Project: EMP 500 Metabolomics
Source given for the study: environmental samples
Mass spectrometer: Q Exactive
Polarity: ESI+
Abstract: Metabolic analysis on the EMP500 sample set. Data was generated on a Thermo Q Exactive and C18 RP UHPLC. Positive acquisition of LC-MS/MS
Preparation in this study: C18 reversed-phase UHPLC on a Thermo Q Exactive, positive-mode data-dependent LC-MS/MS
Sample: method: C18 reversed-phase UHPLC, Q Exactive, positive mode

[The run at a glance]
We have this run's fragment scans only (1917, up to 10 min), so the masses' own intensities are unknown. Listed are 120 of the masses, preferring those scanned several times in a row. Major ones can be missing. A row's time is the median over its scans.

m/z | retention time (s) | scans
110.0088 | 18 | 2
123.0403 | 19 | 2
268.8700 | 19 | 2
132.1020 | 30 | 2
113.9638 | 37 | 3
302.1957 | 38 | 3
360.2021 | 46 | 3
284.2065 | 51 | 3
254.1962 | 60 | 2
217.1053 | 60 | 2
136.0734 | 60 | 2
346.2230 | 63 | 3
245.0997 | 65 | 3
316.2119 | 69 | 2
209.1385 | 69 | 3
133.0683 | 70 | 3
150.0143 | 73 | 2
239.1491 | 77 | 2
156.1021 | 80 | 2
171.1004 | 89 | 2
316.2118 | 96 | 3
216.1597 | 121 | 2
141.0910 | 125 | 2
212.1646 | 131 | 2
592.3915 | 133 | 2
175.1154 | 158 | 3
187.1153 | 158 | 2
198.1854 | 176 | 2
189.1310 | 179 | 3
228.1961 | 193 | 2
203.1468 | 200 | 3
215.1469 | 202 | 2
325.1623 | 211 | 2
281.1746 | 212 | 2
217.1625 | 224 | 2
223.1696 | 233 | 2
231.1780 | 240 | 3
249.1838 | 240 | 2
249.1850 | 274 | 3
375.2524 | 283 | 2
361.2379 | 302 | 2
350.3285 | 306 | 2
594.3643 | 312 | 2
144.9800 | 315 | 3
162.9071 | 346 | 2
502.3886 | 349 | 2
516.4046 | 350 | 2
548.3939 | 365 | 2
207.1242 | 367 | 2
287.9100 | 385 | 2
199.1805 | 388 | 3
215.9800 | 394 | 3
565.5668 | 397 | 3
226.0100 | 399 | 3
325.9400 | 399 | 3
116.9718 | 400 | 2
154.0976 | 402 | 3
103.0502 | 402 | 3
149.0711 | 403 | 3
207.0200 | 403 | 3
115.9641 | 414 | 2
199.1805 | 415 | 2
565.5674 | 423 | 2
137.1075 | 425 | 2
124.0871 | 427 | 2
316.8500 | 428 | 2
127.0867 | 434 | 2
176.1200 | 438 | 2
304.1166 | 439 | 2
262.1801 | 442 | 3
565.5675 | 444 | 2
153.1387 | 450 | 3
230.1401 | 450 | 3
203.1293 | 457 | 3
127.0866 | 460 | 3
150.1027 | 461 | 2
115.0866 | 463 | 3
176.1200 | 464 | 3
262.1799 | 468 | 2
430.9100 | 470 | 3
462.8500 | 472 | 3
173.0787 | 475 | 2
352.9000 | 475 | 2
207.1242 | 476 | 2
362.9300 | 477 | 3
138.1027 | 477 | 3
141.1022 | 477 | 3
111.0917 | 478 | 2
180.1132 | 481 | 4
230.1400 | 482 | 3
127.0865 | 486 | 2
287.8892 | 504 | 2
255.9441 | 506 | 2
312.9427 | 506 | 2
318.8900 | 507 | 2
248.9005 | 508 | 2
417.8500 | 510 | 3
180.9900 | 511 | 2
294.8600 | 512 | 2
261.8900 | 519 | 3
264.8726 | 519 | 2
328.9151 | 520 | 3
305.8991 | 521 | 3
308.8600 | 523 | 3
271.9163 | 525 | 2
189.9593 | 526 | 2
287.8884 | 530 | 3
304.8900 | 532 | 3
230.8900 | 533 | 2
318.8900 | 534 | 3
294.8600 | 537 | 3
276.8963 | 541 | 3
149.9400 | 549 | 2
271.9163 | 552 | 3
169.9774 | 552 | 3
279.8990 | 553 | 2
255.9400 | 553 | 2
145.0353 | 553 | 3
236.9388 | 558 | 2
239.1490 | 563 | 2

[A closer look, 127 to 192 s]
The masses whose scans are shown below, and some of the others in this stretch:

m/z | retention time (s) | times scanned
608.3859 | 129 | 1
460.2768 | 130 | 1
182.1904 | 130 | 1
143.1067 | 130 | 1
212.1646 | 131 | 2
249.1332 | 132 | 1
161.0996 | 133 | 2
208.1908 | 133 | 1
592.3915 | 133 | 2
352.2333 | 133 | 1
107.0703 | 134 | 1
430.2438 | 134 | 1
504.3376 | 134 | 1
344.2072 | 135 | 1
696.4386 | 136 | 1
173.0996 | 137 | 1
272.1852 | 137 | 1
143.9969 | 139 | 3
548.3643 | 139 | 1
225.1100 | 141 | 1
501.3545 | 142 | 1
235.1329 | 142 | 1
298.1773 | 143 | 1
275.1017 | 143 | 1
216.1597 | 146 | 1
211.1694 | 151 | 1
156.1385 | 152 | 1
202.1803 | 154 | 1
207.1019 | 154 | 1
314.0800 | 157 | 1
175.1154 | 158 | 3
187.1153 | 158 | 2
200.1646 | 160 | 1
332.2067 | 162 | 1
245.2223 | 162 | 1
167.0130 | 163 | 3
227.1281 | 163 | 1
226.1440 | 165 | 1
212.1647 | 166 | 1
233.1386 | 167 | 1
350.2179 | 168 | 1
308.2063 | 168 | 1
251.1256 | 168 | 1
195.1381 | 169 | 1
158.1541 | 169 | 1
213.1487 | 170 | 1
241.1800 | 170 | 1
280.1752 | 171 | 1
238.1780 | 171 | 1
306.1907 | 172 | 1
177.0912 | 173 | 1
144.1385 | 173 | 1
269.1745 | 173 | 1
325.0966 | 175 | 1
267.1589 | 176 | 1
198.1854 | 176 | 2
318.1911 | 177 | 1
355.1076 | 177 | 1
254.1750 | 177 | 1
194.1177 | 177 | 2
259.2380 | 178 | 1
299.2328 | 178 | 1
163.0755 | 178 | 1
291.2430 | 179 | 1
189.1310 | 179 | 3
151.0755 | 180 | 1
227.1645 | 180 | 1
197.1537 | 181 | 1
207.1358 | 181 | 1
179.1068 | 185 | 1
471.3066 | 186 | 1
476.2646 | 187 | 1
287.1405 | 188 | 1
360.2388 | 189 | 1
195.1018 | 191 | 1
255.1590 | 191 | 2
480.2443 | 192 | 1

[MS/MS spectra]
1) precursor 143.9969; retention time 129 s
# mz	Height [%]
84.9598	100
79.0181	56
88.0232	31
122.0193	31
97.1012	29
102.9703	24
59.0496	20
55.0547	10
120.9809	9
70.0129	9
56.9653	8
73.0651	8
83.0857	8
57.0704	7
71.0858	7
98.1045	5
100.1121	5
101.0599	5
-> Small ions: 79.0181 C5H3O+.

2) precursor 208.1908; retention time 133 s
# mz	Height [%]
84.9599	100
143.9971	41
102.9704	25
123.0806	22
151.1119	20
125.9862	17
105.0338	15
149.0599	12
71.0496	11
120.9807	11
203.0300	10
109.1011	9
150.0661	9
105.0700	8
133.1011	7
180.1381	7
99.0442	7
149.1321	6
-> Ion formula probably C10H26NO3+. The call may need more than this one scan. Much of the strong signal is not assigned to this ion.

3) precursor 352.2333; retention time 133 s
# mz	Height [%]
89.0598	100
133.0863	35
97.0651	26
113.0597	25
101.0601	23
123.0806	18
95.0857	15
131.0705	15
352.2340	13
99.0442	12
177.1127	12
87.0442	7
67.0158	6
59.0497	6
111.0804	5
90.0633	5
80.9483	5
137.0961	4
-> Likely formula C16H30O7 ([M+NH4]+, ion C16H34NO7+). Estimated probability 0.86.
Peaks:
  352.2340 C16H34NO7+ precursor
  177.1127 C8H17O4+
  137.0961 C9H13O+
  133.0863 C6H13O3+
  131.0705 C6H11O3+
  123.0806 C8H11O+
  113.0597 C6H9O2+
  111.0804 C7H11O+
  101.0601 C5H9O2+
  99.0442 C5H7O2+
  97.0651 C6H9O+
  95.0857 C7H11+
  89.0598 C4H9O2+
  87.0442 C4H7O2+
  59.0497 C3H7O+

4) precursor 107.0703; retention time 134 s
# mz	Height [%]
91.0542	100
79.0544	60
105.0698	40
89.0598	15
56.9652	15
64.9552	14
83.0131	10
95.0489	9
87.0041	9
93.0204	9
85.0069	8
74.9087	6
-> Ion formula probably C4H11O3+. May be an in-source fragment. Much of the strong signal is not assigned to this ion.

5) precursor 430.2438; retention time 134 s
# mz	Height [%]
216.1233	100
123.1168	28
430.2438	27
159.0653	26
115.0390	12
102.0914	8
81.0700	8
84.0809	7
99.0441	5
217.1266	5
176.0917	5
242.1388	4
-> Likely COC(=O)CCC(=O)OCCN1C(C)(C)CC(OC(=O)CCC(=O)OC)CC1(C)C (C21H35NO8, [M+H]+). Estimated probability 0.78.
Peaks:
  430.2438 C21H36NO8+ precursor
  242.1388 C12H20NO4+
  216.1233 C10H18NO4+
  176.0917 C7H14NO4+
  159.0653 C7H11O4+ from *CCOC(=O)CCC(=O)OC
  123.1168 C9H15+
  115.0390 C5H7O3+ from *C(=O)CCC(=O)OC
  102.0914 C5H12NO+
  99.0441 C5H7O2+
  84.0809 C5H10N+ tetrahydropyridinium (piperidine type)
  81.0700 C6H9+
Structure candidates for C21H35NO8 [M+H]+, most likely first:
  0.78 COC(=O)CCC(=O)OCCN1C(C)(C)CC(OC(=O)CCC(=O)OC)CC1(C)C
  0.22 not listed

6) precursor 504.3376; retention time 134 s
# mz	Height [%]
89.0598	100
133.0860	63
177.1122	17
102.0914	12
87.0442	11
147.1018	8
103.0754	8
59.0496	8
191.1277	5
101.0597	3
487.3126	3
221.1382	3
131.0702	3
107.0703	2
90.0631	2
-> [M+NH4]+ of C22H46O11; best candidate, uncertain: CCOCCOCCOCCOCCOCCOCCOCCOCCOCCOCCO. Estimated probability 0.61. Class: Organooxygen compounds.
Peaks:
  191.1277 C9H19O4+
  177.1122 C8H17O4+
  147.1018 C7H15O3+
  133.0860 C6H13O3+
  103.0754 C5H11O2+
  89.0598 C4H9O2+
  87.0442 C4H7O2+
  59.0496 C3H7O+
Structure candidates for C22H46O11 [M+NH4]+, most likely first:
  0.61 CCOCCOCCOCCOCCOCCOCCOCCOCCOCCOCCO
  0.03 OCCOCCOCCOCCOCCCCOCCOCCOCCOCCOCCO
  0.36 not listed

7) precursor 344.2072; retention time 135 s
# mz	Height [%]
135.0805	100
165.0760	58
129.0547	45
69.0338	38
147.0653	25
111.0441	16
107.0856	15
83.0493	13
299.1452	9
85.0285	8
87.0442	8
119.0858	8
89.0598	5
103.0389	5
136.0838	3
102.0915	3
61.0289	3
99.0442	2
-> Ion formula probably C17H30NO6+. Estimated probability 0.64.
Peaks:
  165.0760 C6H13O5+
  147.0653 C6H11O4+
  135.0805 C9H11O+
  129.0547 C6H9O3+
  119.0858 C9H11+
  111.0441 C6H7O2+
  107.0856 C8H11+
  103.0389 C4H7O3+
  89.0598 C4H9O2+
  87.0442 C4H7O2+
  85.0285 C4H5O2+
  83.0493 C5H7O+
  69.0338 C4H5O+

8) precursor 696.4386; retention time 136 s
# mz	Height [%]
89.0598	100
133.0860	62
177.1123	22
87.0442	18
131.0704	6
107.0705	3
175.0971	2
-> Likely HO-PEG15-OH, OCCOCCOCCOCCOCCOCCOCCOCCOCCOCCOCCOCCOCCOCCOCCO (C30H62O16, [M+NH4]+). Estimated probability 0.89.
Peaks:
  177.1123 C8H17O4+ from *CCOCCOCCOCCO
  133.0860 C6H13O3+ from *CCOCCOCCO
  131.0704 C6H11O3+
  89.0598 C4H9O2+ from *CCOCCO
  87.0442 C4H7O2+
Structure candidates for C30H62O16 [M+NH4]+, most likely first:
  0.89 HO-PEG15-OH, OCCOCCOCCOCCOCCOCCOCCOCCOCCOCCOCCOCCOCCOCCOCCO
  0.11 not listed

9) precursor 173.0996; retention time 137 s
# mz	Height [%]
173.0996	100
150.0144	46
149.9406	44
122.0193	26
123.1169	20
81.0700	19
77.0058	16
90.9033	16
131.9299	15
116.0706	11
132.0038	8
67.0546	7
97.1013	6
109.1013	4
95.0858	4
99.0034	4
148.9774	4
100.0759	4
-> Ion formula probably C9H17OS+. This scan alone may not settle the call. Much of the strong signal is not assigned to this ion.

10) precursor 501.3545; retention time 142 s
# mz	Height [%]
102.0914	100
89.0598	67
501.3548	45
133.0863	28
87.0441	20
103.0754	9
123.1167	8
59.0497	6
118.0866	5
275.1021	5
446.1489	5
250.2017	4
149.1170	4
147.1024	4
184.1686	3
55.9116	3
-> Ranked ion formulas (unconfirmed): C26H49N2O7+ 0.41. Small ions: 133.0863 C6H13O3+, 123.1167 C9H15+, 118.0866 C5H12NO2+, 89.0598 C4H9O2+, 87.0441 C4H7O2+, 59.0497 C3H7O+.

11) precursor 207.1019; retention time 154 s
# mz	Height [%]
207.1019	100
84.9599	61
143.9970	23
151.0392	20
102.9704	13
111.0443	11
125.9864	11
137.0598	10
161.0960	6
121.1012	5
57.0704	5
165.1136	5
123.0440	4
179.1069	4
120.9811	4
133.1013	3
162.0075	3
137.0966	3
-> Probably not a sample metabolite as such: calcium adduct ion, CaC6H19N2O3+. Estimated probability 0.75.

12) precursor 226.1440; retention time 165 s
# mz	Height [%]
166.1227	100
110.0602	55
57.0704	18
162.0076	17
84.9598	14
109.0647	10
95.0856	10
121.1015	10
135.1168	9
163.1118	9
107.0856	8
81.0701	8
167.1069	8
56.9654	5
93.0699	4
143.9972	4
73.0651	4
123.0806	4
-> Likely formula C12H19NO3 ([M+H]+, ion C12H20NO3+). Estimated probability 0.80.
Peaks:
  167.1069 C10H15O2+ (C2H5NO lost)
  166.1227 C10H16NO+ (C2H4O2 lost)
  163.1118 C11H15O+ (CH5NO2 lost)
  135.1168 C10H15+ (C2H5NO3 lost)
  123.0806 C8H11O+
  121.1015 C9H13+
  110.0602 C6H8NO+
  109.0647 C7H9O+
  107.0856 C8H11+
  95.0856 C7H11+
  93.0699 C7H9+
  81.0701 C6H9+
  73.0651 C4H9O+
  57.0704 C4H9+

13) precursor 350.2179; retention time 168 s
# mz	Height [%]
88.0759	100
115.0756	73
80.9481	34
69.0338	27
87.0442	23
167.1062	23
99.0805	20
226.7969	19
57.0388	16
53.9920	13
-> Ion formula probably C16H32NO7+. This scan alone may not settle the call. Estimated probability 0.76.
Peaks:
  167.1062 C10H15O2+
  115.0756 C6H11O2+
  99.0805 C6H11O+
  87.0442 C4H7O2+
  69.0338 C4H5O+

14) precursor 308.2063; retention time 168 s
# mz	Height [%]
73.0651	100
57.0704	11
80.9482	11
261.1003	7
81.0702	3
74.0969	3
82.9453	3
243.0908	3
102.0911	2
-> Ion formula probably C14H30NO6+. Estimated probability 0.57.
Peaks:
  73.0651 C4H9O+
  57.0704 C4H9+

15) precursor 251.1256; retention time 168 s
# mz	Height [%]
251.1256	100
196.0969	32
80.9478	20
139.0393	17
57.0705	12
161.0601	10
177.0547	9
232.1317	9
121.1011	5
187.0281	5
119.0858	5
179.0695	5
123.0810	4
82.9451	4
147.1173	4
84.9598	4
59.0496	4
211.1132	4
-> Ion formula probably C12H20NaO4+. This scan alone may not settle the call.

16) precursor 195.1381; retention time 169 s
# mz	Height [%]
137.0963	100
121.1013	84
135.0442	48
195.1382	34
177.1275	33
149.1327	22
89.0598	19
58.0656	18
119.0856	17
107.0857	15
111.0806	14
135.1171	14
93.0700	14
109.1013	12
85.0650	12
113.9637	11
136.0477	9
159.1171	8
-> Ion formula C12H19O2+; adduct and structure open. This scan alone may not settle the call. Estimated probability 0.98.
Peaks:
  195.1382 C12H19O2+ precursor
  177.1275 C12H17O+ (H2O lost)
  159.1171 C12H15+ (2 H2O lost)
  149.1327 C11H17+ (CH2O2 lost)
  137.0963 C9H13O+ (C3H6O lost)
  135.1171 C10H15+ (C2H4O2 lost)
  121.1013 C9H13+ (C3H6O2 lost)
  119.0856 C9H11+ (C3H8O2 lost)
  111.0806 C7H11O+ (C5H8O lost)
  109.1013 C8H13+ (C4H6O2 lost)
  107.0857 C8H11+ (C4H8O2 lost)
  93.0700 C7H9+
  85.0650 C5H9O+

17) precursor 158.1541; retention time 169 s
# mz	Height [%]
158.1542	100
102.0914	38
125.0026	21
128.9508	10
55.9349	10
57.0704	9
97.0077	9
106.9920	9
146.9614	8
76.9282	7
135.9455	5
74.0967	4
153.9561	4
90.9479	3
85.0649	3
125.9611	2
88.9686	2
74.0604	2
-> Likely formula C9H19NO ([M+H]+, ion C9H20NO+).

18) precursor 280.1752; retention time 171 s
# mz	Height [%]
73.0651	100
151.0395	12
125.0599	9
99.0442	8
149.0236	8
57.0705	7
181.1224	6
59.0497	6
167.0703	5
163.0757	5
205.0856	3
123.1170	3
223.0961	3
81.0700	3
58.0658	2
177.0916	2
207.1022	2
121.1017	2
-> Ion formula probably C12H26NO6+. Estimated probability 0.61.
Peaks:
  181.1224 C11H17O2+
  167.0703 C9H11O3+
  163.0757 C10H11O2+
  151.0395 C8H7O3+
  125.0599 C7H9O2+
  99.0442 C5H7O2+
  73.0651 C4H9O+
  59.0497 C3H7O+
  57.0705 C4H9+

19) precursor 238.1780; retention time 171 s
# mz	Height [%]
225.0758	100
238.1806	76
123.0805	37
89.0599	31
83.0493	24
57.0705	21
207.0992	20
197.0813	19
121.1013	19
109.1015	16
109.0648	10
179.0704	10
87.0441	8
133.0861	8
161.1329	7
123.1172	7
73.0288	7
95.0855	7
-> Small ions: 89.0599 C4H9O2+, 87.0441 C4H7O2+, 73.0288 C3H5O2+, 57.0705 C4H9+.

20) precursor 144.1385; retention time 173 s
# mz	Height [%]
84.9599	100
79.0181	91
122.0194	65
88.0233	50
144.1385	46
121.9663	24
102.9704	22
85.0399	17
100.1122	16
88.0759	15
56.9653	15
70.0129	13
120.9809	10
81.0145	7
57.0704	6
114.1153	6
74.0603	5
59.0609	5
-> Likely formula C8H17NO ([M+H]+, ion C8H18NO+). Much of the strong signal is not assigned to this ion.

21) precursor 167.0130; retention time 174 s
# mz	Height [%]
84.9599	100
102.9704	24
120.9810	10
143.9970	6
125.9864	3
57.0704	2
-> Likely inorganic or metal-containing ion. Estimated probability 0.80.

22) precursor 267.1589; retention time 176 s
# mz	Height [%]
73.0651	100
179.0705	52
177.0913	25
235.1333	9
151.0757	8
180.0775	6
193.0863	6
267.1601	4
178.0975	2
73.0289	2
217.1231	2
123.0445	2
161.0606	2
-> Likely formula C15H22O4 ([M+H]+, ion C15H23O4+). Estimated probability 0.86.
Peaks:
  267.1601 C15H23O4+ precursor
  235.1333 C14H19O3+ (CH4O lost)
  193.0863 C11H13O3+ (C4H10O lost)
  179.0705 C10H11O3+ (C5H12O lost)
  177.0913 C11H13O2+ (C4H10O2 lost)
  151.0757 C9H11O2+
  73.0651 C4H9O+
Structure candidates for C15H22O4 [M+H]+, most likely first:
  0.08 COC(C)(C)CC(O)c1ccc2c(c1)OCCCO2
  0.05 7-(2-methoxypropoxy)-2,2-dimethyl-3,4-dihydrochromen-4-ol, COC(C)COc1ccc2c(c1)OC(C)(C)CC2O
  0.03 COCC(C)Oc1ccc2c(c1)OC(C)(C)CC2O
  0.84 not listed

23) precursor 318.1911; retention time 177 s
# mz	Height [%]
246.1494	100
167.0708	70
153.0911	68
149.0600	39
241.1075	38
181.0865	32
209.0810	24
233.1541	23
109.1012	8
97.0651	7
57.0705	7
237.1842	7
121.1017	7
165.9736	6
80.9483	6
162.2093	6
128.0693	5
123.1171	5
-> Ion formula probably C15H28NO6+. Estimated probability 0.63.
Peaks:
  246.1494 C15H20NO2+
  241.1075 C12H17O5+
  167.0708 C9H11O3+
  153.0911 C9H13O2+
  149.0600 C9H9O2+
  123.1171 C9H15+
  121.1017 C9H13+
  109.1012 C8H13+
  97.0651 C6H9O+
  57.0705 C4H9+

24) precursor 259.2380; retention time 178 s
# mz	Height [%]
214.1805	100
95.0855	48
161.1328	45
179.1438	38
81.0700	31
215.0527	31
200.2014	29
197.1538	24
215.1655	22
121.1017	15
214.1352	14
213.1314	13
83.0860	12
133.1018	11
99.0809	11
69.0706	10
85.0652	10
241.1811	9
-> Likely formula C14H30N2O2 ([M+H]+, ion C14H31N2O2+). This scan alone may not settle the call. Estimated probability 0.75.
Peaks:
  214.1805 C12H24NO2+ (C2H7N lost)
  200.2014 C12H26NO+ (C2H5NO lost)
  133.1018 C10H13+
  121.1017 C9H13+
  99.0809 C6H11O+
  95.0855 C7H11+
  85.0652 C5H9O+
  83.0860 C6H11+
  81.0700 C6H9+
  69.0706 C5H9+

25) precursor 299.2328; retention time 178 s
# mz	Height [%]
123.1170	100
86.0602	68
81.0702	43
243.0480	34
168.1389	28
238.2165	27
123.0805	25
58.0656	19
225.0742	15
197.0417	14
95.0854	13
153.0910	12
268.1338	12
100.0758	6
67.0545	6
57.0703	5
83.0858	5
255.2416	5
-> Ion formula probably C16H31N2O3+. Another ion of the same compound would help confirm this. Estimated probability 0.80.
Peaks:
  238.2165 C15H28NO+ (CH3NO2 lost)
  168.1389 C10H18NO+
  153.0910 C9H13O2+
  123.1170 C9H15+
  123.0805 C8H11O+
  100.0758 C5H10NO+
  95.0854 C7H11+
  86.0602 C4H8NO+
  83.0858 C6H11+
  81.0702 C6H9+
  67.0545 C5H7+
  58.0656 C3H8N+
  57.0703 C4H9+

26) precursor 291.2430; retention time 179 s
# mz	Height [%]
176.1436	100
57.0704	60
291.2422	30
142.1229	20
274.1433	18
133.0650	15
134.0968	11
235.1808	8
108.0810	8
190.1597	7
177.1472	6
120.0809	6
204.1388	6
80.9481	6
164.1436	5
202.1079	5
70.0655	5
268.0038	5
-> Ion formula probably C18H31N2O+. Estimated probability 0.60.
Peaks:
  291.2422 C18H31N2O+ precursor
  235.1808 C14H23N2O+ (C4H8 lost)
  204.1388 C13H18NO+ (C5H13N lost)
  190.1597 C13H20N+
  176.1436 C12H18N+
  164.1436 C11H18N+
  142.1229 C8H16NO+
  134.0968 C9H12N+
  133.0650 C9H9O+
  120.0809 C8H10N+
  108.0810 C7H10N+
  70.0655 C4H8N+
  57.0704 C4H9+

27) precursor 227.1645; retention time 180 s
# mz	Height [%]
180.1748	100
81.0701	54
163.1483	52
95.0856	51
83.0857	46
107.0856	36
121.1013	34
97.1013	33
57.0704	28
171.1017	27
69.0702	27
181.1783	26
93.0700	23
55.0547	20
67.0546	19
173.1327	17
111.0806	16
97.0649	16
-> Ion formula C13H23O3+; adduct and structure open. Estimated probability 1.00.
Peaks:
  173.1327 C13H17+ (3 H2O lost)
  171.1017 C9H15O3+ (C4H8 lost)
  163.1483 C12H19+ (CH2O2 + H2O lost)
  121.1013 C9H13+
  111.0806 C7H11O+
  107.0856 C8H11+
  97.1013 C7H13+
  97.0649 C6H9O+
  95.0856 C7H11+
  93.0700 C7H9+
  83.0857 C6H11+
  81.0701 C6H9+
  69.0702 C5H9+
  67.0546 C5H7+
  57.0704 C4H9+
  55.0547 C4H7+

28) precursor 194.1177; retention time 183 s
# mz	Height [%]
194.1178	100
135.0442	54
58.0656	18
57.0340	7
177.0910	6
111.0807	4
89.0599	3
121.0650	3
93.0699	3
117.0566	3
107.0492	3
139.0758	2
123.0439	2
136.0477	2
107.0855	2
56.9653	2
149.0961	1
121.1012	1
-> Likely formula C11H16NO2 ([M]+, ion C11H16NO2+). Estimated probability 0.83.
Peaks:
  194.1178 C11H16NO2+ precursor
  177.0910 C11H13O2+ (NH3 lost)
  139.0758 C8H11O2+ (C3H5N lost)
  135.0442 C8H7O2+ (C3H9N lost)
  123.0439 C7H7O2+ (C4H9N lost)
  121.0650 C8H9O+ (C3H7NO lost)
  111.0807 C7H11O+ (C4H5NO lost)
  107.0492 C7H7O+ (C4H9NO lost)
  93.0699 C7H9+
  58.0656 C3H8N+
  57.0340 C3H5O+
Structure candidates for C11H16NO2 [M]+, most likely first:
  0.56 (4-carboxyphenyl)methyl-trimethylazanium, C[N+](C)(C)Cc1ccc(C(=O)O)cc1
  0.06 (3-carboxyphenyl)methyl-trimethylazanium, C[N+](C)(C)Cc1cccc(C(=O)O)c1
  0.38 not listed

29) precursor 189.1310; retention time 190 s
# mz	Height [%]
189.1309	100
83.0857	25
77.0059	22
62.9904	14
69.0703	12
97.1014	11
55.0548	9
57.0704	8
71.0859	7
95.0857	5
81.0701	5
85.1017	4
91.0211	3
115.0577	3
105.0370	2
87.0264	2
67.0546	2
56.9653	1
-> Likely formula C10H20OS ([M+H]+, ion C10H21OS+). Estimated probability 0.90.
Peaks:
  189.1309 C10H21OS+ precursor
  115.0577 C6H11S+ (C4H10O lost)
  105.0370 C4H9OS+ (C6H12 lost)
  97.1014 C7H13+ (C3H8OS lost)
  95.0857 C7H11+
  91.0211 C3H7OS+ (C7H14 lost)
  87.0264 C4H7S+
  85.1017 C6H13+
  83.0857 C6H11+
  81.0701 C6H9+
  77.0059 C2H5OS+
  71.0859 C5H11+
  69.0703 C5H9+
  67.0546 C5H7+
  62.9904 CH3OS+
  57.0704 C4H9+
  55.0548 C4H7+

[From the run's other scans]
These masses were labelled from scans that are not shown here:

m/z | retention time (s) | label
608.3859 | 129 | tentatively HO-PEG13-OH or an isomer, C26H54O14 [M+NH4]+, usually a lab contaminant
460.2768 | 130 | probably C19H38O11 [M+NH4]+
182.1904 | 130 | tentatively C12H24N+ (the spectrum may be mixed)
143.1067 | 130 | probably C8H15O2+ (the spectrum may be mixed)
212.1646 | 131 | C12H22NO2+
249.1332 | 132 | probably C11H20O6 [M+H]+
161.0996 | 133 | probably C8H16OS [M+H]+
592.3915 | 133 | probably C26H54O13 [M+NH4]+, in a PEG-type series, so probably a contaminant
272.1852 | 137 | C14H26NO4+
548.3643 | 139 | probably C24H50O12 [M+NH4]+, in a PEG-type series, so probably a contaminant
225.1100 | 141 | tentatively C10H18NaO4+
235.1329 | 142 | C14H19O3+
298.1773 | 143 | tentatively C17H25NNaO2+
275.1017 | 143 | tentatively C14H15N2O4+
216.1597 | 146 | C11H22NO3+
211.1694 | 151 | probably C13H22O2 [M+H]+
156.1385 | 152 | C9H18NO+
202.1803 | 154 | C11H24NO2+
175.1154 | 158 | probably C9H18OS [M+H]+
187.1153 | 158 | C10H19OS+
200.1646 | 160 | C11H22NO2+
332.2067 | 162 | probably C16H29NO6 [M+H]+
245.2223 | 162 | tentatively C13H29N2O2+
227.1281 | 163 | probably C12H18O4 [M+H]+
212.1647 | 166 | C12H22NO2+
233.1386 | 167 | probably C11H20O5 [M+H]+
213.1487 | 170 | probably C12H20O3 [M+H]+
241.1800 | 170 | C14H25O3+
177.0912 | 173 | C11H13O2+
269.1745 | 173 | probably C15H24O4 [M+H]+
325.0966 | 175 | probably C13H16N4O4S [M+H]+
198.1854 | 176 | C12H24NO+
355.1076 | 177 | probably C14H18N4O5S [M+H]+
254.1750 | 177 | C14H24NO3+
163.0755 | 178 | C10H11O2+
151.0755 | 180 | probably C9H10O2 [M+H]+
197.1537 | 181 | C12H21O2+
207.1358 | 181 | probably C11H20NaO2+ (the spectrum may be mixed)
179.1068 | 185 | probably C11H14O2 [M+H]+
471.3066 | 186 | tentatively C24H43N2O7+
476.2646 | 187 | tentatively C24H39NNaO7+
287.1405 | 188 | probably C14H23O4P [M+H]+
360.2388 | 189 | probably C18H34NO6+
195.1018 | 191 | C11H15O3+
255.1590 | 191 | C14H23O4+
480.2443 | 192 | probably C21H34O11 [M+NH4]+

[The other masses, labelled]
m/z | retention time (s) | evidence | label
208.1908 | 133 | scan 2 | tentatively C10H26NO3+ (the spectrum may be mixed)
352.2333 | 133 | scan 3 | probably C16H30O7 [M+NH4]+
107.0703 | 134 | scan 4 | tentatively C4H11O3+ (the spectrum may be mixed)
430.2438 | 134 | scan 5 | likely COC(=O)CCC(=O)OCCN1C(C)(C)CC(OC(=O)CCC(=O)OC)CC1(C)C, C21H35NO8 [M+H]+, usually a lab contaminant
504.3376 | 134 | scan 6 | tentatively CCOCCOCCOCCOCCOCCOCCOCCOCCOCCOCCO, C22H46O11 [M+NH4]+, usually a lab contaminant
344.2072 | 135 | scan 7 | tentatively C17H30NO6+
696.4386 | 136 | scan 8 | likely HO-PEG15-OH, C30H62O16 [M+NH4]+, usually a lab contaminant
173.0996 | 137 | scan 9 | tentatively C9H17OS+ (the spectrum may be mixed)
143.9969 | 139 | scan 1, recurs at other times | no label (perhaps background, or a peak's tail)
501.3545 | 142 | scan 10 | no label
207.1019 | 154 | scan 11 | probably a calcium adduct ion
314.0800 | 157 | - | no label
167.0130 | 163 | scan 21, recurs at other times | probably an inorganic or metal-containing ion (perhaps background, or a peak's tail)
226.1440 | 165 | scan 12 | probably C12H19NO3 [M+H]+
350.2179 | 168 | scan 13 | tentatively C16H32NO7+
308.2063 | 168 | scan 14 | tentatively C14H30NO6+
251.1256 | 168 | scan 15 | tentatively C12H20NaO4+
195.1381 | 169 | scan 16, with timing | probably [M+H-H2O]+ of the molecule that gives 213.1487 (C12H20O3)
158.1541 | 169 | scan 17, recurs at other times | probably C9H19NO [M+H]+ (perhaps background, or a peak's tail)
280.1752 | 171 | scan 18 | tentatively C12H26NO6+
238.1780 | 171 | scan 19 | no label
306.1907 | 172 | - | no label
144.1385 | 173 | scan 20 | probably C8H17NO [M+H]+ (the spectrum may be mixed)
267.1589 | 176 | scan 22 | probably C15H22O4 [M+H]+
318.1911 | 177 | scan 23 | tentatively C15H28NO6+
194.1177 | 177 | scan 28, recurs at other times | probably C11H16NO2 [M]+ (perhaps background, or a peak's tail)
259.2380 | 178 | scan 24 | probably C14H30N2O2 [M+H]+
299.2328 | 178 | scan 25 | tentatively C16H31N2O3+
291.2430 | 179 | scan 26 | tentatively C18H31N2O+
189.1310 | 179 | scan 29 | probably C10H20OS [M+H]+
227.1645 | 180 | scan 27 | C13H23O3+

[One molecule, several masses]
- At 170 s, 2 masses probably come from one molecule, C12H20O3: 213.1487 [M+H]+ and 195.1381 [M+H-H2O]+.